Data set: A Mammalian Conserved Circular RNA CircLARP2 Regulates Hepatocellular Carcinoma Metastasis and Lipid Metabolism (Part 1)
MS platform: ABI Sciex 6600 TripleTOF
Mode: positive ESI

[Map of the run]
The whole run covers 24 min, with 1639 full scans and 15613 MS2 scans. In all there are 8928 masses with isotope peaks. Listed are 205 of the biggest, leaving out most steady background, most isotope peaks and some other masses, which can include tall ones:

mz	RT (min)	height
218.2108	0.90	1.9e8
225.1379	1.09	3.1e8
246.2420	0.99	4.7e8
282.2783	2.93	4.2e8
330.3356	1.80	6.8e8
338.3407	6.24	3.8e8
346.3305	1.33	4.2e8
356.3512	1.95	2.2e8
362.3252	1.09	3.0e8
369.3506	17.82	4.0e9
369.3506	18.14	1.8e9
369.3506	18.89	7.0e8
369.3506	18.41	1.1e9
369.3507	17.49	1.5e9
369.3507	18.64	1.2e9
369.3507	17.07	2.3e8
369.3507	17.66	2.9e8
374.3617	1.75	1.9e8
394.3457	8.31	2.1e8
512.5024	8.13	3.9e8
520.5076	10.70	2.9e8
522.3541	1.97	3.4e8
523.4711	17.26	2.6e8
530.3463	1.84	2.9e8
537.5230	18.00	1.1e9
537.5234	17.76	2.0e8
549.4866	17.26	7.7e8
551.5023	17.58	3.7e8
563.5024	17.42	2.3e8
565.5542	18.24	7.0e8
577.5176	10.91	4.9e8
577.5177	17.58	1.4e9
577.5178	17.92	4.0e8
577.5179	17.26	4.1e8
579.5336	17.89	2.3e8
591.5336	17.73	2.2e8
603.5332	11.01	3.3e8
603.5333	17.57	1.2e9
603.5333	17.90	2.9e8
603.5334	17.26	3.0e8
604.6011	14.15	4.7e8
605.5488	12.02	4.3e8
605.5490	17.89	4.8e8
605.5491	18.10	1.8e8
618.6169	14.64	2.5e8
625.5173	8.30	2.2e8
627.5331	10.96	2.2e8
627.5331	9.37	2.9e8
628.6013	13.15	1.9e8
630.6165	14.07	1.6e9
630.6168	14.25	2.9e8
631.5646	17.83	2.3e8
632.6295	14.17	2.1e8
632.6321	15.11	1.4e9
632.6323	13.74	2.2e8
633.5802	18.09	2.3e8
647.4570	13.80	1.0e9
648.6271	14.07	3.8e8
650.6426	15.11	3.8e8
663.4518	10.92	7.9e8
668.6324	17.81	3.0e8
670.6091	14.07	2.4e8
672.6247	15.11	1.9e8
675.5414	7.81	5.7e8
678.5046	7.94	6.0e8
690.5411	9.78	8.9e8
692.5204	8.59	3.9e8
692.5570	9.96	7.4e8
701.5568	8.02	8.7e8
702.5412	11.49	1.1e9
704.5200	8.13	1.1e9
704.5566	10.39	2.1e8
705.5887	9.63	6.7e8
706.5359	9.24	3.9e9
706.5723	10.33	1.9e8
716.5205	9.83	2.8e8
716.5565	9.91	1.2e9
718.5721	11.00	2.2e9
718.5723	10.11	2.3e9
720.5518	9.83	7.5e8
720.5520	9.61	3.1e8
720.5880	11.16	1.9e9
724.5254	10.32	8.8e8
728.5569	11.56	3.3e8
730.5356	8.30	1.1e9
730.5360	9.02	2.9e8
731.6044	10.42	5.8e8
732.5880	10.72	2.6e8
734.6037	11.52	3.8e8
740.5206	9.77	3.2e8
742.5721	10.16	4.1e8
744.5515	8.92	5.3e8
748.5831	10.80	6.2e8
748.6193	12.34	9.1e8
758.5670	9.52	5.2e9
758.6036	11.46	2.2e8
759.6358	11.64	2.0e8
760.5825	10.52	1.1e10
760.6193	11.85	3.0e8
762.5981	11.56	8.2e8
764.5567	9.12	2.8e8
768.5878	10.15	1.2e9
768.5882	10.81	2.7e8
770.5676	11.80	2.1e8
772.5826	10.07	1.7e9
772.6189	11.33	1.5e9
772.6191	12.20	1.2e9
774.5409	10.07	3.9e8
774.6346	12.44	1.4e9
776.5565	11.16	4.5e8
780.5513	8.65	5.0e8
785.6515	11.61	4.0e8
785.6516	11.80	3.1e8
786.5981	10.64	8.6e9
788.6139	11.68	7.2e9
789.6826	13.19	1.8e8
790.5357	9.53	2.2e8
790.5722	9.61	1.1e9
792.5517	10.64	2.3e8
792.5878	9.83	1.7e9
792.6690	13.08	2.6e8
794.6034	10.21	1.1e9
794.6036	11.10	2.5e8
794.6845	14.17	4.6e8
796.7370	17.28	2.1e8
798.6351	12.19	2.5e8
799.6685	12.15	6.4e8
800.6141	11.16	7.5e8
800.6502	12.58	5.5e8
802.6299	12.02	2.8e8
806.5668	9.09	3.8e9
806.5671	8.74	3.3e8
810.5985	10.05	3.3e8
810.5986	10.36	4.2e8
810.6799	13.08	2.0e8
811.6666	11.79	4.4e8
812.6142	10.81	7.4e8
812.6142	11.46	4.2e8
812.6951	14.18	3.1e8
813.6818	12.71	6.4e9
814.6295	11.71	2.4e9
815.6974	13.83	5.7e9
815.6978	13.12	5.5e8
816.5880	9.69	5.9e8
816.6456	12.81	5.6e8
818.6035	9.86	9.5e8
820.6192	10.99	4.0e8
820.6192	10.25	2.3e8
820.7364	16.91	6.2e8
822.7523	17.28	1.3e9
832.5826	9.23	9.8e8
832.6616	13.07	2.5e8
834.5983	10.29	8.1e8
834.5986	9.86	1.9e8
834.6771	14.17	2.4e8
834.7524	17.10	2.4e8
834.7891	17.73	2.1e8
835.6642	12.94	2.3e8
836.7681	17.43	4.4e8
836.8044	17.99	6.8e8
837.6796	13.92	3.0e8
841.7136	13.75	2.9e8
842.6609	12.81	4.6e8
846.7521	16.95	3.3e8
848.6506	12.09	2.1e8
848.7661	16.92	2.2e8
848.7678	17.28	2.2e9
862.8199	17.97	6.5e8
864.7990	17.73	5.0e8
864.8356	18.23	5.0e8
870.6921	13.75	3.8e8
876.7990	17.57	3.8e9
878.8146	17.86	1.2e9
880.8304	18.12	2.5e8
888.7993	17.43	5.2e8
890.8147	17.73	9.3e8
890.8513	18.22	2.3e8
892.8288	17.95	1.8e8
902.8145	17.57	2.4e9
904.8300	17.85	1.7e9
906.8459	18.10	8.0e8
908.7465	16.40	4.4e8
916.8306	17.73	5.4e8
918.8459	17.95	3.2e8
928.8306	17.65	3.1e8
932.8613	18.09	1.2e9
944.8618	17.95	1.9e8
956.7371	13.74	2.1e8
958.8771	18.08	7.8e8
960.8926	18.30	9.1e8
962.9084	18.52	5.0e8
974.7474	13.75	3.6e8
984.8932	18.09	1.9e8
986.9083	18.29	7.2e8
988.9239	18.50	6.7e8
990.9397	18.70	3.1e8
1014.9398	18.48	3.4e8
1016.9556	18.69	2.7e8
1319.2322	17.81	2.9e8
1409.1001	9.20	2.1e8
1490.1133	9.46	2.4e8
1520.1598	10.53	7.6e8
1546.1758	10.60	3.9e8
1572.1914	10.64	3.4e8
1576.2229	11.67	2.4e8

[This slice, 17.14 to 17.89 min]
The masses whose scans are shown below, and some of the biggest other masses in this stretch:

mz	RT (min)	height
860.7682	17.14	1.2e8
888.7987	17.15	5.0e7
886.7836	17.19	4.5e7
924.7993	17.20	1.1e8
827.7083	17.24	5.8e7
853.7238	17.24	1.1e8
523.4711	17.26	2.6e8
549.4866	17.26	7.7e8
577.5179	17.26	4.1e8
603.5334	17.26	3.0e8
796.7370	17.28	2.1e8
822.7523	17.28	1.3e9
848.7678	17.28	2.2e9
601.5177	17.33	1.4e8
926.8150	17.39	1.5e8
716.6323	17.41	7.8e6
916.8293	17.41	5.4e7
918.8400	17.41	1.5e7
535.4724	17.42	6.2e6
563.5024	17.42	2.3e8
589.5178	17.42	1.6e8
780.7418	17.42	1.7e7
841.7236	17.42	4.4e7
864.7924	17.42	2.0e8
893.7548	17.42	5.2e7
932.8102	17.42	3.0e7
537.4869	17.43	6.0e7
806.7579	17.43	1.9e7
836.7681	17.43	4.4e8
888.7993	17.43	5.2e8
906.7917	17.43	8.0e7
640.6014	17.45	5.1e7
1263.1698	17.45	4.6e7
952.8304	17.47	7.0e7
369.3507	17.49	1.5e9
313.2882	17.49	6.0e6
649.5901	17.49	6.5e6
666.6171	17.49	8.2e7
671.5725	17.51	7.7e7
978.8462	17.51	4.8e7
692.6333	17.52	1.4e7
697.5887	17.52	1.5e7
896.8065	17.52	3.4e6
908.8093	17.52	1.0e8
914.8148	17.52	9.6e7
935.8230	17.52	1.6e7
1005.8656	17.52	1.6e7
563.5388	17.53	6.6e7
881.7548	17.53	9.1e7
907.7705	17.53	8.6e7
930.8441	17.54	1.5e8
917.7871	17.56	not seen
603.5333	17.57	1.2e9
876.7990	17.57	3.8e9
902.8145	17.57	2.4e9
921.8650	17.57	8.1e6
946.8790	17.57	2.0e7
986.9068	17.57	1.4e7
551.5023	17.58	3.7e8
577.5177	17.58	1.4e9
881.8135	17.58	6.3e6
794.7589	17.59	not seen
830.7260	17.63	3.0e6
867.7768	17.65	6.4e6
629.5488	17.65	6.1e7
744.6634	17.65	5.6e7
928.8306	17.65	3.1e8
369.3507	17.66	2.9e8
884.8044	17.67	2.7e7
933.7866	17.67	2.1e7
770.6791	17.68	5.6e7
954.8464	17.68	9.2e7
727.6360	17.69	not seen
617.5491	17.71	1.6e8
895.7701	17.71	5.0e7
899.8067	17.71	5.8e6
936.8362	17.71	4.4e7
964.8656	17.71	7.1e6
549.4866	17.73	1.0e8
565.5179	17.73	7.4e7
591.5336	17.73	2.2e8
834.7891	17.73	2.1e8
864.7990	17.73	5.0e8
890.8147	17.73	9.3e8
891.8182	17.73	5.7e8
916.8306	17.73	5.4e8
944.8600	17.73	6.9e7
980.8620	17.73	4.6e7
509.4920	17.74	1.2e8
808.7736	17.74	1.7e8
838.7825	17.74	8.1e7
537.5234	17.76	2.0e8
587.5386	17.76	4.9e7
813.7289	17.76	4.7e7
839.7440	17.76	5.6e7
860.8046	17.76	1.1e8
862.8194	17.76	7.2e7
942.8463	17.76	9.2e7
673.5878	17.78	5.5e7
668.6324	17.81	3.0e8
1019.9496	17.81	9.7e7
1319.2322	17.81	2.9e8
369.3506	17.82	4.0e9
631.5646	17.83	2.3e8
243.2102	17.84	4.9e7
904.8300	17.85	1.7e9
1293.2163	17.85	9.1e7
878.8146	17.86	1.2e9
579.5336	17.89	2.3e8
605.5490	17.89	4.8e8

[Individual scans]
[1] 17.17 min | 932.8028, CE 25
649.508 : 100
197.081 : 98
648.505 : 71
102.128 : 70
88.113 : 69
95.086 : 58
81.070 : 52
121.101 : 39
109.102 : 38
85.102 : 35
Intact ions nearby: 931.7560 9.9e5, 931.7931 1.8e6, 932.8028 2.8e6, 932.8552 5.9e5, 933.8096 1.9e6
Small ions: 121.101 C9H13+, 109.102 C8H13+, 102.128 C6H16N+, 95.086 C7H11+, 88.113 C5H14N+, 85.102 C6H13+, 81.070 C6H9+.

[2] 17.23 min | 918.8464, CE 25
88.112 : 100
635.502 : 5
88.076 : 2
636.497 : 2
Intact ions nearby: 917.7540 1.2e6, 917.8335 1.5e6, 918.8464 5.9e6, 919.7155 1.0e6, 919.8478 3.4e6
Tentative composition C58H112NO6+. Confidence 0.75.

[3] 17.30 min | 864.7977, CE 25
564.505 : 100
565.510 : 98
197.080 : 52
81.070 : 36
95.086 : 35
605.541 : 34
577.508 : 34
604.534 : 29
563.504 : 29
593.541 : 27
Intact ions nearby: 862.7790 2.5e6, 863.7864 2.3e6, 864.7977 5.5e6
Tentative composition C54H106NO6+. Confidence 0.89. Class: Glycerolipids.
Peaks: 81.070 C6H9+; 95.086 C7H11+; 197.080 C10H13O4+; 563.504 C36H67O4+; 577.508 C36H67NO4+•

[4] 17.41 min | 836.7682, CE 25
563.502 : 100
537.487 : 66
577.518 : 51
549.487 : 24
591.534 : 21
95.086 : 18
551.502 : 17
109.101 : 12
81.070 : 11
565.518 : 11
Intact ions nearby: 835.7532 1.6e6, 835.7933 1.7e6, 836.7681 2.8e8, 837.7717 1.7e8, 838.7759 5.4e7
[M+NH4]+ of TG 49:1, C52H98O6 (rule-based lipid annotation).
Peaks: 81.070 C6H9+; 95.086 C7H11+; 109.101 C8H13+; 537.487 C34H65O4+; 549.487 C35H65O4+; 563.502 C36H67O4+; 565.518 C36H69O4+; 577.518 C37H69O4+; 591.534 C38H71O4+

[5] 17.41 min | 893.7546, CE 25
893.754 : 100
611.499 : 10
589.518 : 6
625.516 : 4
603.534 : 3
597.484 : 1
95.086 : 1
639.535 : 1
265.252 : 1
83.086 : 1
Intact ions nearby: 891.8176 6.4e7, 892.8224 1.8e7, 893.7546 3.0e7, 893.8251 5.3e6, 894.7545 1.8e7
Likely formula C56H102O6 ([M+Na]+, ion C56H102NaO6+). Confidence 0.97. Class: Glycerolipids.
Peaks: 83.086 C6H11+; 95.086 C7H11+; 265.252 C18H33O+; 597.484 C37H66NaO4+; 611.499 C38H68NaO4+; 625.516 C39H70NaO4+; 639.535 C42H71O4+; 893.754 C56H102NaO6+ precursor

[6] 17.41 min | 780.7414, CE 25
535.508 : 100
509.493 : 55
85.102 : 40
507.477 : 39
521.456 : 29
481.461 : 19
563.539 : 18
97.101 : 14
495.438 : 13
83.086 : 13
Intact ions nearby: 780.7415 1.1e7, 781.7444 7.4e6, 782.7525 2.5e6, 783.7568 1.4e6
Likely formula C49H94O5 ([M+NH4]+, ion C49H98NO5+). Confidence 0.96. Class: Glycerolipids.
Peaks: 83.086 C6H11+; 85.102 C6H13+; 97.101 C7H13+; 481.461 C31H61O3+; 507.477 C33H63O3+; 509.493 C33H65O3+; 535.508 C35H67O3+; 563.539 C37H71O3+

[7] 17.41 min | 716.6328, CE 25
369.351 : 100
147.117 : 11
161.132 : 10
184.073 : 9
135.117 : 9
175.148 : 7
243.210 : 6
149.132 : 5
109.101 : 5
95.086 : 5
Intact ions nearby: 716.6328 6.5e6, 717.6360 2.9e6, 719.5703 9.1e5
Level 3: CE 22:5 | C49H78O2 | [M+NH4]+.
Peaks: 95.086 C7H11+; 109.101 C8H13+; 135.117 C10H15+; 147.117 C11H15+; 149.132 C11H17+; 161.132 C12H17+; 175.148 C13H19+; 243.210 C18H27+; 369.351 C27H45+

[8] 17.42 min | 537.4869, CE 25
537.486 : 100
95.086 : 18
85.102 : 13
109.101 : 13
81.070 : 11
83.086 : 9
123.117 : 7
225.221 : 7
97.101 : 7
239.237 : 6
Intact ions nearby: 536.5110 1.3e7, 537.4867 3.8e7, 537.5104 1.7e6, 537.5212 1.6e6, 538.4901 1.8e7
Comes out with scan 4, which has this ion among its fragments, so it may be a piece broken off in the ion source. Going by this scan only: Precursor ion composition C34H65O4+; no structure assigned.
Peaks: 81.070 C6H9+; 83.086 C6H11+; 85.102 C6H13+; 95.086 C7H11+; 97.101 C7H13+; 109.101 C8H13+; 123.117 C9H15+; 225.221 C15H29O+; 239.237 C16H31O+; 537.486 C34H65O4+ precursor

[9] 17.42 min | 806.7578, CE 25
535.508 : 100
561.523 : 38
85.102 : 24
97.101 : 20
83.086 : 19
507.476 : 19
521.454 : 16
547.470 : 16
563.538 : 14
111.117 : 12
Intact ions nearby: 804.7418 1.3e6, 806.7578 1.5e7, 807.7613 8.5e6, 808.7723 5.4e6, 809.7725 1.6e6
C51H96O5, [M+NH4]+: TG O-48:2 or an isomer (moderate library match). Compound class: ether triacylglycerol.
Peaks: 83.086 C6H11+; 85.102 C6H13+; 97.101 C7H13+; 111.117 C8H15+; 507.476 C33H63O3+; 535.508 C35H67O3+; 561.523 C37H69O3+

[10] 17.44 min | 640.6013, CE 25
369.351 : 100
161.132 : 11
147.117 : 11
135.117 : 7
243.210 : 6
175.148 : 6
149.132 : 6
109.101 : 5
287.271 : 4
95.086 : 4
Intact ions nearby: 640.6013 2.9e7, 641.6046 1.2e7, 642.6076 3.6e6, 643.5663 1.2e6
Level 3: CE 16:1 | C43H74O2 | [M+NH4]+. Double-bond position and branching are not determined.
Peaks: 95.086 C7H11+; 109.101 C8H13+; 135.117 C10H15+; 147.117 C11H15+; 149.132 C11H17+; 161.132 C12H17+; 175.148 C13H19+; 243.210 C18H27+; 369.351 C27H45+

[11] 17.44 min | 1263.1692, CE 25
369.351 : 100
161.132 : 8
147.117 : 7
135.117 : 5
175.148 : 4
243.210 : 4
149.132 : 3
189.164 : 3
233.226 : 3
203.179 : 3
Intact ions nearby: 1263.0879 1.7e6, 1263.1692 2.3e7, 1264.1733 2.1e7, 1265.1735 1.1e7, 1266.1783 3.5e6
Elutes with scan 10, and together they fit one molecule, C43H74O2, as [M+NH4]+ there and [2M+NH4]+ here. Probably CE 16:1, C43H74O2, as [2M+NH4]+. This ion alone may not settle the call. Confidence 0.89.
Peaks: 135.117 C10H15+; 147.117 C11H15+; 161.132 C12H17+; 369.351 C27H45+

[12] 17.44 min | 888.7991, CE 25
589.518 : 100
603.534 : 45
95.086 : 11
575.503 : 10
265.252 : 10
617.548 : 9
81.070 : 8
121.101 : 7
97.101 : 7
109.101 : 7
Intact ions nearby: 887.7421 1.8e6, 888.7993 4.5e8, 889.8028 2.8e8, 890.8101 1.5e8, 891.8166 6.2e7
Elutes with scan 5, and the two masses fit one molecule, C56H102O6, as [M+Na]+ there and [M+NH4]+ here. triacylglycerol; TG 53:3; C56H102O6; [M+NH4]+. Sum composition; the individual chains are not resolved.
Peaks: 81.070 C6H9+; 95.086 C7H11+; 97.101 C7H13+; 109.101 C8H13+; 121.101 C9H13+; 265.252 C18H33O+; 575.503 C37H67O4+; 589.518 C38H69O4+; 603.534 C39H71O4+

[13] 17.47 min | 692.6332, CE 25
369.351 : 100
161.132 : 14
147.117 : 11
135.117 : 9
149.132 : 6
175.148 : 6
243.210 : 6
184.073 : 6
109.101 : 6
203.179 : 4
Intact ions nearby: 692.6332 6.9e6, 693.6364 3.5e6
Lipid: CE 20:3 (C47H78O2, [M+NH4]+).
Peaks: 109.101 C8H13+; 135.117 C10H15+; 147.117 C11H15+; 149.132 C11H17+; 161.132 C12H17+; 175.148 C13H19+; 203.179 C15H23+; 243.210 C18H27+; 369.351 C27H45+

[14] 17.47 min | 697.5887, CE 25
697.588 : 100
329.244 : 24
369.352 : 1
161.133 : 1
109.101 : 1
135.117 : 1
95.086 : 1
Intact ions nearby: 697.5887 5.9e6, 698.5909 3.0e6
Elutes with scan 13, and together they fit one molecule, C47H78O2, as [M+NH4]+ there and [M+Na]+ here. That would make the ion C47H78NaO2+.
Peaks: 329.244 C20H34NaO2+; 369.352 C27H45+; 697.588 C47H78NaO2+ precursor

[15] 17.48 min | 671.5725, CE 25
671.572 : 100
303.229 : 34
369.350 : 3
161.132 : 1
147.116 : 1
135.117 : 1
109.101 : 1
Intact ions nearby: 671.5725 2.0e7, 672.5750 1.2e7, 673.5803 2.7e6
A weak lead: CE 18:2, C45H76O2, [M+Na]+. Confidence 0.58.
Peaks: 303.229 C18H32NaO2+; 671.572 C45H76NaO2+ precursor

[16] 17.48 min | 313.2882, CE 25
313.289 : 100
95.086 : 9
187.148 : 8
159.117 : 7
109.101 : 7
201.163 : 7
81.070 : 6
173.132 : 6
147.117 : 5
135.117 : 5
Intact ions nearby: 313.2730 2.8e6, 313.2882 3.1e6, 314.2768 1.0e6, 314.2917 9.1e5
Tentative composition C23H37+. This scan alone may not settle the call. Confidence 0.89.
Peaks: 81.070 C6H9+; 95.086 C7H11+; 109.101 C8H13+; 135.117 C10H15+; 147.117 C11H15+; 159.117 C12H15+; 173.132 C13H17+; 187.148 C14H19+; 201.163 C15H21+; 313.289 C23H37+ precursor

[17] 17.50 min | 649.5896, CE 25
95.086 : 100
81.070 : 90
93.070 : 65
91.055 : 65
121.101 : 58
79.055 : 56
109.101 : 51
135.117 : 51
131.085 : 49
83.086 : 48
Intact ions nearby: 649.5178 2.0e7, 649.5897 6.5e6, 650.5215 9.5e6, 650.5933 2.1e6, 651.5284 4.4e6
Elutes with scan 15, and the two masses fit one molecule, C45H76O2, as [M+Na]+ there and [M+H]+ here. That would make the ion C45H77O2+.
Peaks: 79.055 C6H7+; 81.070 C6H9+; 83.086 C6H11+; 91.055 C7H7+; 93.070 C7H9+; 95.086 C7H11+; 109.101 C8H13+; 121.101 C9H13+; 131.085 C10H11+; 135.117 C10H15+

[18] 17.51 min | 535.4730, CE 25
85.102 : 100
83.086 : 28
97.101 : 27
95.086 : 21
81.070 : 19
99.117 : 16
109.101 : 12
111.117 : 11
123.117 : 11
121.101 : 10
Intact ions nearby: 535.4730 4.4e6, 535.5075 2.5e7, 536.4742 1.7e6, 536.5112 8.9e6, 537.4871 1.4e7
Small ions: 123.117 C9H15+, 121.101 C9H13+, 111.117 C8H15+, 109.101 C8H13+, 99.117 C7H15+, 97.101 C7H13+, 95.086 C7H11+, 85.102 C6H13+, 83.086 C6H11+, 81.070 C6H9+. The spectrum may be mixed.

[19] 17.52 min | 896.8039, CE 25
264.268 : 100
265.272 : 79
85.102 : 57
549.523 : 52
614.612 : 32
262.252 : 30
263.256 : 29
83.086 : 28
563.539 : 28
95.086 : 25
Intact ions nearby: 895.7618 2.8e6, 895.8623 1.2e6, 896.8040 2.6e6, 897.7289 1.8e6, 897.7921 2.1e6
Small ions: 95.086 C7H11+, 85.102 C6H13+, 83.086 C6H11+.

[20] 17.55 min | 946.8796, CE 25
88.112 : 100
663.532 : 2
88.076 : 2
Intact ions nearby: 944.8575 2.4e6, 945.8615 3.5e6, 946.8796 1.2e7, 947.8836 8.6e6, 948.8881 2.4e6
Tentative composition C60H116NO6+. This scan alone may not settle the call. Confidence 0.82.

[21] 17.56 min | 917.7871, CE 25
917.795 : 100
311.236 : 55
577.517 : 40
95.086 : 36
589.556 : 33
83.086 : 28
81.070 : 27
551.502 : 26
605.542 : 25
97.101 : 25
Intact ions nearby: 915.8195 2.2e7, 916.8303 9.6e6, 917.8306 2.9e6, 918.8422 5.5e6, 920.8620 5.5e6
Small ions: 97.101 C7H13+, 95.086 C7H11+, 83.086 C6H11+, 81.070 C6H9+.

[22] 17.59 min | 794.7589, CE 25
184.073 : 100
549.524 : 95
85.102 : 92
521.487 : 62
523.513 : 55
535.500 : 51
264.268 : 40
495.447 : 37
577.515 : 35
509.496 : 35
Small ions: 85.102 C6H13+.

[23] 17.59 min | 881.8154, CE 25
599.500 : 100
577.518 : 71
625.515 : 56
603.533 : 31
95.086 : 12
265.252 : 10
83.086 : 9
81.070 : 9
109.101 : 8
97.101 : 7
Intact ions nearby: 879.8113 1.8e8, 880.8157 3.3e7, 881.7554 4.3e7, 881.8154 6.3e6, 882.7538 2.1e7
Small ions: 109.101 C8H13+, 97.101 C7H13+, 95.086 C7H11+, 83.086 C6H11+, 81.070 C6H9+. The spectrum may be mixed.

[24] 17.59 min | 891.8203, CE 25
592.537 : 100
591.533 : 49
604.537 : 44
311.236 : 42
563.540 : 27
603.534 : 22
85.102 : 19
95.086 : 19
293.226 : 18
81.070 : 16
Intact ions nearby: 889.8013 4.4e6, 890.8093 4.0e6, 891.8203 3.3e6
Composition C56H108NO6+; not identified further. Confidence 0.93. Class: Glycerolipids. What was isolated is the M+1 isotope of that ion.

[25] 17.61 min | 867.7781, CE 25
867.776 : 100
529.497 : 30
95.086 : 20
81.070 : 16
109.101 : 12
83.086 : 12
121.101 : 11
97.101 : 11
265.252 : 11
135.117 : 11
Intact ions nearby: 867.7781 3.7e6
Tentative composition C57H103O5+. Confidence 0.67.
Peaks: 81.070 C6H9+; 83.086 C6H11+; 95.086 C7H11+; 97.101 C7H13+; 109.101 C8H13+; 121.101 C9H13+; 135.117 C10H15+; 265.252 C18H33O+; 529.497 C36H65O2+; 867.776 C57H103O5+ precursor

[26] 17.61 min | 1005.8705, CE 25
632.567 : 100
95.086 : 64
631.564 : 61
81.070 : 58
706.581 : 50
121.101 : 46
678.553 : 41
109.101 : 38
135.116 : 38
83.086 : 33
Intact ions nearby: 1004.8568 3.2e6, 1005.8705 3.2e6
Small ions: 135.116 C10H15+, 121.101 C9H13+, 109.101 C8H13+, 95.086 C7H11+, 83.086 C6H11+, 81.070 C6H9+.

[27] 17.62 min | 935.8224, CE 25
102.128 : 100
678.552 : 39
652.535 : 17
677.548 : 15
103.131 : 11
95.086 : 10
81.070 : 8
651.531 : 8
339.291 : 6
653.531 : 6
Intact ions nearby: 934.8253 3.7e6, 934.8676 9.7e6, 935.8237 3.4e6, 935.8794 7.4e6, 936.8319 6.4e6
Composition C61H108NO5+; not identified further. Confidence 0.95. Class: Glycerolipids. What was isolated is the M+1 isotope of that ion. The spectrum may be mixed.

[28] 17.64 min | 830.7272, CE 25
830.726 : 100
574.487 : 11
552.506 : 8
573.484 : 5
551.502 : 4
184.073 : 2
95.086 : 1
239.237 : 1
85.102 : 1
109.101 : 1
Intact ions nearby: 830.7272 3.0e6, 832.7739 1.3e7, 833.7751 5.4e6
Composition C51H98NaO6+; not identified further. What was isolated is the M+1 isotope of that ion.

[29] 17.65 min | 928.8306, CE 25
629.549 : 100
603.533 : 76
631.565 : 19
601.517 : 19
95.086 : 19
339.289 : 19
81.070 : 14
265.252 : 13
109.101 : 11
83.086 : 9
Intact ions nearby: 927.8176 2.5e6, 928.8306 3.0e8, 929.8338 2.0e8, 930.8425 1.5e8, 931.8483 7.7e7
Level 3: TG 56:4 | C59H106O6 | [M+NH4]+.
Peaks: 81.070 C6H9+; 83.086 C6H11+; 95.086 C7H11+; 109.101 C8H13+; 265.252 C18H33O+; 339.289 C21H39O3+; 603.533 C39H71O4+; 629.549 C41H73O4+; 631.565 C41H75O4+

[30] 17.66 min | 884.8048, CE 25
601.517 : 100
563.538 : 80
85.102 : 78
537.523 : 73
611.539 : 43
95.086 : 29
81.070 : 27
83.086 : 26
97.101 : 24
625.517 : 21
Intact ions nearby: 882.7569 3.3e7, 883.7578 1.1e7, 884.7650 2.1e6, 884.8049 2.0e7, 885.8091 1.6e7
Composition C57H106NO5+; not identified further. Confidence 0.98. Class: Glycerolipids.
Peaks: 81.070 C6H9+; 83.086 C6H11+; 85.102 C6H13+; 95.086 C7H11+; 97.101 C7H13+; 537.523 C35H69O3+; 563.538 C37H71O3+; 611.539 C41H71O3+

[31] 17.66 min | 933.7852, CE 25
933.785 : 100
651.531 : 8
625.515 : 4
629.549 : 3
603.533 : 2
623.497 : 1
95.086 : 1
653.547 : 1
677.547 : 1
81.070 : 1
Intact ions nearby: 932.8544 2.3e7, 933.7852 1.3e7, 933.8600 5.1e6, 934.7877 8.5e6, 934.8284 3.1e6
Comes out with scan 29, and together they fit one molecule, C59H106O6, as [M+NH4]+ there and [M+Na]+ here. So this ion is probably C59H106NaO6+.
Peaks: 81.070 C6H9+; 95.086 C7H11+; 625.515 C39H70NaO4+; 651.531 C41H72NaO4+; 653.547 C41H74NaO4+; 677.547 C43H74NaO4+; 933.785 C59H106NaO6+ precursor

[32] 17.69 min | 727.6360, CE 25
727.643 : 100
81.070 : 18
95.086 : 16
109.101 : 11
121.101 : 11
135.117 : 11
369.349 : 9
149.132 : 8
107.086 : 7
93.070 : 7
Tentative composition C51H83O2+. This ion alone may not settle the call. Confidence 0.81.
Peaks: 81.070 C6H9+; 93.070 C7H9+; 95.086 C7H11+; 107.086 C8H11+; 109.101 C8H13+; 121.101 C9H13+; 135.117 C10H15+; 149.132 C11H17+; 727.643 C51H83O2+ precursor

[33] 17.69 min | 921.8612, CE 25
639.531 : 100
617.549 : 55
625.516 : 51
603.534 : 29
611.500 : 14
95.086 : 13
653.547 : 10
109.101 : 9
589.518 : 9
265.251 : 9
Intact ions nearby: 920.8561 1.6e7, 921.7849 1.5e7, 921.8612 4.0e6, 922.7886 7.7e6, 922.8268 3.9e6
Small ions: 109.101 C8H13+, 95.086 C7H11+. The spectrum may be mixed.

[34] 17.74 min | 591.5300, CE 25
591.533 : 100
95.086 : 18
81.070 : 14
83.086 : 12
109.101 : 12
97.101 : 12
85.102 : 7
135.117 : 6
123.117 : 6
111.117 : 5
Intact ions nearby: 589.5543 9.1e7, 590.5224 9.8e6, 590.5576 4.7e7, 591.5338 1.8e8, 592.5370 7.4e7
Ranked ion formulas (unconfirmed): C33H71N2O6+ 0.12. Small ions: 135.117 C10H15+, 123.117 C9H15+, 111.117 C8H15+, 109.101 C8H13+, 97.101 C7H13+, 95.086 C7H11+, 85.102 C6H13+, 83.086 C6H11+, 81.070 C6H9+.

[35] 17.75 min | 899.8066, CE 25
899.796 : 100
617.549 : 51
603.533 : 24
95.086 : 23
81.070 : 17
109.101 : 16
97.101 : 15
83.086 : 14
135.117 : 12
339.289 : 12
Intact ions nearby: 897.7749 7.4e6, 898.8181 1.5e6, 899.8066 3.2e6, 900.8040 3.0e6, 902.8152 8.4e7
Tentative composition C58H107O6+.
Peaks: 81.070 C6H9+; 83.086 C6H11+; 95.086 C7H11+; 97.101 C7H13+; 109.101 C8H13+; 135.117 C10H15+; 339.289 C21H39O3+; 603.533 C39H71O4+; 617.549 C40H73O4+; 899.796 C58H107O6+ precursor

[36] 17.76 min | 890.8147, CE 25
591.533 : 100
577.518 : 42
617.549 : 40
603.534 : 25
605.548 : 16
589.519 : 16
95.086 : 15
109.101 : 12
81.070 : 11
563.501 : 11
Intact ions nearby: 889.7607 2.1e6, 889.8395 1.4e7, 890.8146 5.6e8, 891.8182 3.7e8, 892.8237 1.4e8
[M+NH4]+ of TG 53:2, C56H104O6 (rule-based lipid annotation).
Peaks: 81.070 C6H9+; 95.086 C7H11+; 109.101 C8H13+; 577.518 C37H69O4+; 589.519 C38H69O4+; 591.533 C38H71O4+; 603.534 C39H71O4+

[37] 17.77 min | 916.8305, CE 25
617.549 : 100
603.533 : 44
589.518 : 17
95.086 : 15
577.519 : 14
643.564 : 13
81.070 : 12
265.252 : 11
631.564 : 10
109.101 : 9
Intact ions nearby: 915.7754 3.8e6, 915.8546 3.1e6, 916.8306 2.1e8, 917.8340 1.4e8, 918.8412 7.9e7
Level 3: TG 55:3 | C58H106O6 | [M+NH4]+.
Peaks: 81.070 C6H9+; 95.086 C7H11+; 109.101 C8H13+; 265.252 C18H33O+; 577.519 C37H69O4+; 589.518 C38H69O4+; 603.533 C39H71O4+; 617.549 C40H73O4+

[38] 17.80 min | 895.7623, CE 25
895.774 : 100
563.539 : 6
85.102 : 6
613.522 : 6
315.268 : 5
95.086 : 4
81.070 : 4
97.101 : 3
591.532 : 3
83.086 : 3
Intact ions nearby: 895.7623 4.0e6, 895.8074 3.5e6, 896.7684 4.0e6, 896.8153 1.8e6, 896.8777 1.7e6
Appears at about the same time as scan 36, and the two masses fit one molecule, C56H104O6, as [M+NH4]+ there and [M+Na]+ here. Going by this scan only: Small ions: 97.101 C7H13+, 95.086 C7H11+, 85.102 C6H13+, 83.086 C6H11+, 81.070 C6H9+.

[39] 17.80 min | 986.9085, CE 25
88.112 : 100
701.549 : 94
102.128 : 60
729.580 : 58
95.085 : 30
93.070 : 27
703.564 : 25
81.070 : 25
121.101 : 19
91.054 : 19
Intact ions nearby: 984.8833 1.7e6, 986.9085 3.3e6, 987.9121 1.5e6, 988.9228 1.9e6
Tentative composition C63H120NO6+. Confidence 0.77.
Peaks: 81.070 C6H9+; 91.054 C7H7+; 93.070 C7H9+; 95.085 C7H11+; 121.101 C9H13+

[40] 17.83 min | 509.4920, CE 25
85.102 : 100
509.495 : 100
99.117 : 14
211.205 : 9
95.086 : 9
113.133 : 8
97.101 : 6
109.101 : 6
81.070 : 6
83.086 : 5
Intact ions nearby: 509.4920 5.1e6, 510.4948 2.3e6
Tentative composition C33H65O3+.
Peaks: 81.070 C6H9+; 83.086 C6H11+; 85.102 C6H13+; 95.086 C7H11+; 97.101 C7H13+; 99.117 C7H15+; 109.101 C8H13+; 113.133 C8H17+; 211.205 C14H27O+; 509.495 C33H65O3+ precursor

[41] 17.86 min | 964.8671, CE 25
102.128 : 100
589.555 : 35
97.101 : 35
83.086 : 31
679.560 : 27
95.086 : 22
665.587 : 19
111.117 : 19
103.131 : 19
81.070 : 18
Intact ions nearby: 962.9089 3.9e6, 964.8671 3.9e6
Tentative composition C63H114NO5+. This ion alone may not settle the call. Confidence 0.90.
Peaks: 81.070 C6H9+; 83.086 C6H11+; 95.086 C7H11+; 97.101 C7H13+; 102.128 C6H16N+; 111.117 C8H15+; 589.555 C39H73O3+; 665.587 C45H77O3+

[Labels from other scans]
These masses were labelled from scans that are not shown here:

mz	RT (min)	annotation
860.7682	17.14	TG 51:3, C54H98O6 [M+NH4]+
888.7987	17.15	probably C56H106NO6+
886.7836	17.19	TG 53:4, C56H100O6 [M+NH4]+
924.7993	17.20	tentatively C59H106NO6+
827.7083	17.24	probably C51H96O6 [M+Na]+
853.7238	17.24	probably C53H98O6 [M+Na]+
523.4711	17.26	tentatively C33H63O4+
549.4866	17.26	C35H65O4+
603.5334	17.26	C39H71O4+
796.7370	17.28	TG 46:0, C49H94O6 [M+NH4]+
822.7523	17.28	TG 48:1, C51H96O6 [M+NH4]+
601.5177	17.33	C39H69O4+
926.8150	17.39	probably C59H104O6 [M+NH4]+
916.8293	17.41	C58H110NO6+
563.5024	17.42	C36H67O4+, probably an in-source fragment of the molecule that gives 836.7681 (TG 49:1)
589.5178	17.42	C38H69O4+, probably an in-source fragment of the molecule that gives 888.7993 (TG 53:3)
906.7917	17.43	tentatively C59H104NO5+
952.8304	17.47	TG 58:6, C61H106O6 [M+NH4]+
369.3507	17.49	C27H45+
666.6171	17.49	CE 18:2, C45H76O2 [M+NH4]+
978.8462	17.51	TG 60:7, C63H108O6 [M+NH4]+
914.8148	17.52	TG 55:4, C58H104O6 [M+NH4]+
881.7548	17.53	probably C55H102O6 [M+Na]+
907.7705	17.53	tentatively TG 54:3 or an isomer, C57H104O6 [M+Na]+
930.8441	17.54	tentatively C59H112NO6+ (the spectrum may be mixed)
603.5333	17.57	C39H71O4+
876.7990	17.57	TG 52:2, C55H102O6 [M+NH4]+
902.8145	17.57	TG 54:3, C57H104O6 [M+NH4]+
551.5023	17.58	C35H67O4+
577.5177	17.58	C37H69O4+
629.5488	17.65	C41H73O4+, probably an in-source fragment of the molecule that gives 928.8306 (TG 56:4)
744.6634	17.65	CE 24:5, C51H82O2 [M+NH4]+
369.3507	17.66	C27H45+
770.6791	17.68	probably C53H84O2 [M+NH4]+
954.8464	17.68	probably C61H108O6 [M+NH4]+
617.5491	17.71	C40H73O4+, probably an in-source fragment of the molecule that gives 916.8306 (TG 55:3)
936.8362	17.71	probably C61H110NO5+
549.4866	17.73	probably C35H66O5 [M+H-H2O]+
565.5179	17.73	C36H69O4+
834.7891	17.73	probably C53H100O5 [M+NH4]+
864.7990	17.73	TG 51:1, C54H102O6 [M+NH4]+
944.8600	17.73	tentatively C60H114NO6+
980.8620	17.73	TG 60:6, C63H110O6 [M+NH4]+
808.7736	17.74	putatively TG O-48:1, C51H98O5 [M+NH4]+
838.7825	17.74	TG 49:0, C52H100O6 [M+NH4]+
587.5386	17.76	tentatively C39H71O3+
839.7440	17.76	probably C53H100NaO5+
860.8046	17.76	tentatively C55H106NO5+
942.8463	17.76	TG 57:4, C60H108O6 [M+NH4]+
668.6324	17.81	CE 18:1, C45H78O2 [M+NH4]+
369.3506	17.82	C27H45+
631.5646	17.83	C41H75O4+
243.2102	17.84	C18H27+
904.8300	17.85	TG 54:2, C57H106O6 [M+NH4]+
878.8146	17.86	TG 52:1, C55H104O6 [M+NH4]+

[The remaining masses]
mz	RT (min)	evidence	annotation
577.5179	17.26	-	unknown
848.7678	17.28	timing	probably [M+NH4]+ of the molecule that gives 853.7238 (C53H98O6)
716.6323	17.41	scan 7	CE 22:5, C49H78O2 [M+NH4]+
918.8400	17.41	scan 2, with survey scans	probably an isotope peak of 916.8293, and not the ion that its scan alone suggests
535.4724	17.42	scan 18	unknown
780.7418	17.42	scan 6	probably C49H94O5 [M+NH4]+
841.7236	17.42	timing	probably [M+Na]+ of the molecule that gives 836.7681 (TG 49:1)
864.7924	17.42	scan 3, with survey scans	probably an isotope peak of 862.7836, and not the ion that its scan alone suggests
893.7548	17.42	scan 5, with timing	probably [M+Na]+ of the molecule that gives 888.7993 (TG 53:3)
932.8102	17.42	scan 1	unknown
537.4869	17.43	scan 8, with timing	C34H65O4+, probably an in-source fragment of the molecule that gives 836.7681 (TG 49:1)
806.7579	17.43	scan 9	tentatively TG O-48:2 or an isomer, C51H96O5 [M+NH4]+
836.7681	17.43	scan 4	TG 49:1, C52H98O6 [M+NH4]+
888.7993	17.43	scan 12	TG 53:3, C56H102O6 [M+NH4]+
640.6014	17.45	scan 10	CE 16:1, C43H74O2 [M+NH4]+
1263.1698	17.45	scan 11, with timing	probably [2M+NH4]+ of the molecule that gives 640.6014 (CE 16:1)
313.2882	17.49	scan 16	tentatively C23H37+
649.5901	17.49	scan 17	tentatively C45H77O2+ (the spectrum may be mixed)
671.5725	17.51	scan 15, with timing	probably [M+Na]+ of the molecule that gives 666.6171 (CE 18:2)
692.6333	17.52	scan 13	CE 20:3, C47H78O2 [M+NH4]+
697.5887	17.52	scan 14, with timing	probably [M+Na]+ of the molecule that gives 692.6333 (CE 20:3)
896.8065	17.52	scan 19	unknown
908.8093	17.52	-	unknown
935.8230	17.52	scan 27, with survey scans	probably an isotope peak of 934.8201
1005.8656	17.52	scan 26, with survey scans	probably an isotope peak of 1004.8613
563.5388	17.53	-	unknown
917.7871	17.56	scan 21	unknown
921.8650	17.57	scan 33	unknown
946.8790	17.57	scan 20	tentatively C60H116NO6+
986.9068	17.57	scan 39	tentatively C63H120NO6+
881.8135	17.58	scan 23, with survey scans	probably an isotope peak of 876.7990
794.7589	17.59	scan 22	unknown
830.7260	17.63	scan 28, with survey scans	probably an isotope peak of 829.7231
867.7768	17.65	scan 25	tentatively C57H103O5+
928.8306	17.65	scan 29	TG 56:4, C59H106O6 [M+NH4]+
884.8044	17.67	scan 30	C57H106NO5+
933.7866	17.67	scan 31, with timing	probably [M+Na]+ of the molecule that gives 928.8306 (TG 56:4)
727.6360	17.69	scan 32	tentatively C51H83O2+ (not in the survey scan, so doubtful)
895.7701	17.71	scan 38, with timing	probably [M+Na]+ of the molecule that gives 890.8147 (TG 53:2)
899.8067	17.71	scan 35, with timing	probably [M+H]+ of the molecule that gives 916.8306 (TG 55:3)
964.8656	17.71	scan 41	tentatively C63H114NO5+
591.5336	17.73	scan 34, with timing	probably an in-source fragment of the molecule that gives 890.8147 (TG 53:2)
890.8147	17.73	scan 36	TG 53:2, C56H104O6 [M+NH4]+
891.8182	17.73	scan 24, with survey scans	probably an isotope peak of 890.8147
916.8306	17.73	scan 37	TG 55:3, C58H106O6 [M+NH4]+
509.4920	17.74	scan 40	tentatively C33H65O3+
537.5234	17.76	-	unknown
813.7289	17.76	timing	probably [M+Na]+ of the molecule that gives 808.7736 (putatively TG O-48:1)
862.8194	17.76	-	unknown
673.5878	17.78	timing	probably [M+Na]+ of the molecule that gives 668.6324 (CE 18:1)
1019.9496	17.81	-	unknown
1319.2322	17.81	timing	probably [2M+NH4]+ of the molecule that gives 668.6324 (CE 18:1)
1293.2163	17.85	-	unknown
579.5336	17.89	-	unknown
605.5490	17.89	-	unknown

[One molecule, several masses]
- At 17.24 min, 2 masses probably come from one molecule, C53H98O6: 853.7238 [M+Na]+ and 848.7678 [M+NH4]+.
- At 17.43 min, 3 masses probably come from one molecule, TG 53:3 (C56H102O6): 888.7993 [M+NH4]+, 893.7548 [M+Na]+ and 589.5178 fragment.
- At 17.43 min, 4 masses probably come from one molecule, TG 49:1 (C52H98O6): 836.7681 [M+NH4]+, 841.7236 [M+Na]+, 537.4869 fragment and 563.5024 fragment.
- At 17.45 min, 2 masses probably come from one molecule, CE 16:1 (C43H74O2): 640.6014 [M+NH4]+ and 1263.1698 [2M+NH4]+.
- At 17.49 min, 2 masses probably come from one molecule, CE 18:2 (C45H76O2): 666.6171 [M+NH4]+ and 671.5725 [M+Na]+.
- At 17.52 min, 2 masses probably come from one molecule, CE 20:3 (C47H78O2): 692.6333 [M+NH4]+ and 697.5887 [M+Na]+.
- At 17.65 min, 3 masses probably come from one molecule, TG 56:4 (C59H106O6): 928.8306 [M+NH4]+, 933.7866 [M+Na]+ and 629.5488 fragment.
- At 17.73 min, 3 masses probably come from one molecule, TG 53:2 (C56H104O6): 890.8147 [M+NH4]+, 895.7701 [M+Na]+ and 591.5336 fragment.
- At 17.73 min, 3 masses probably come from one molecule, TG 55:3 (C58H106O6): 916.8306 [M+NH4]+, 899.8067 [M+H]+ and 617.5491 fragment.
- At 17.74 min, 2 masses probably come from one molecule, putatively TG O-48:1 (C51H98O5): 808.7736 [M+NH4]+ and 813.7289 [M+Na]+.
- At 17.81 min, 3 masses probably come from one molecule, CE 18:1 (C45H78O2): 668.6324 [M+NH4]+, 673.5878 [M+Na]+ and 1319.2322 [2M+NH4]+.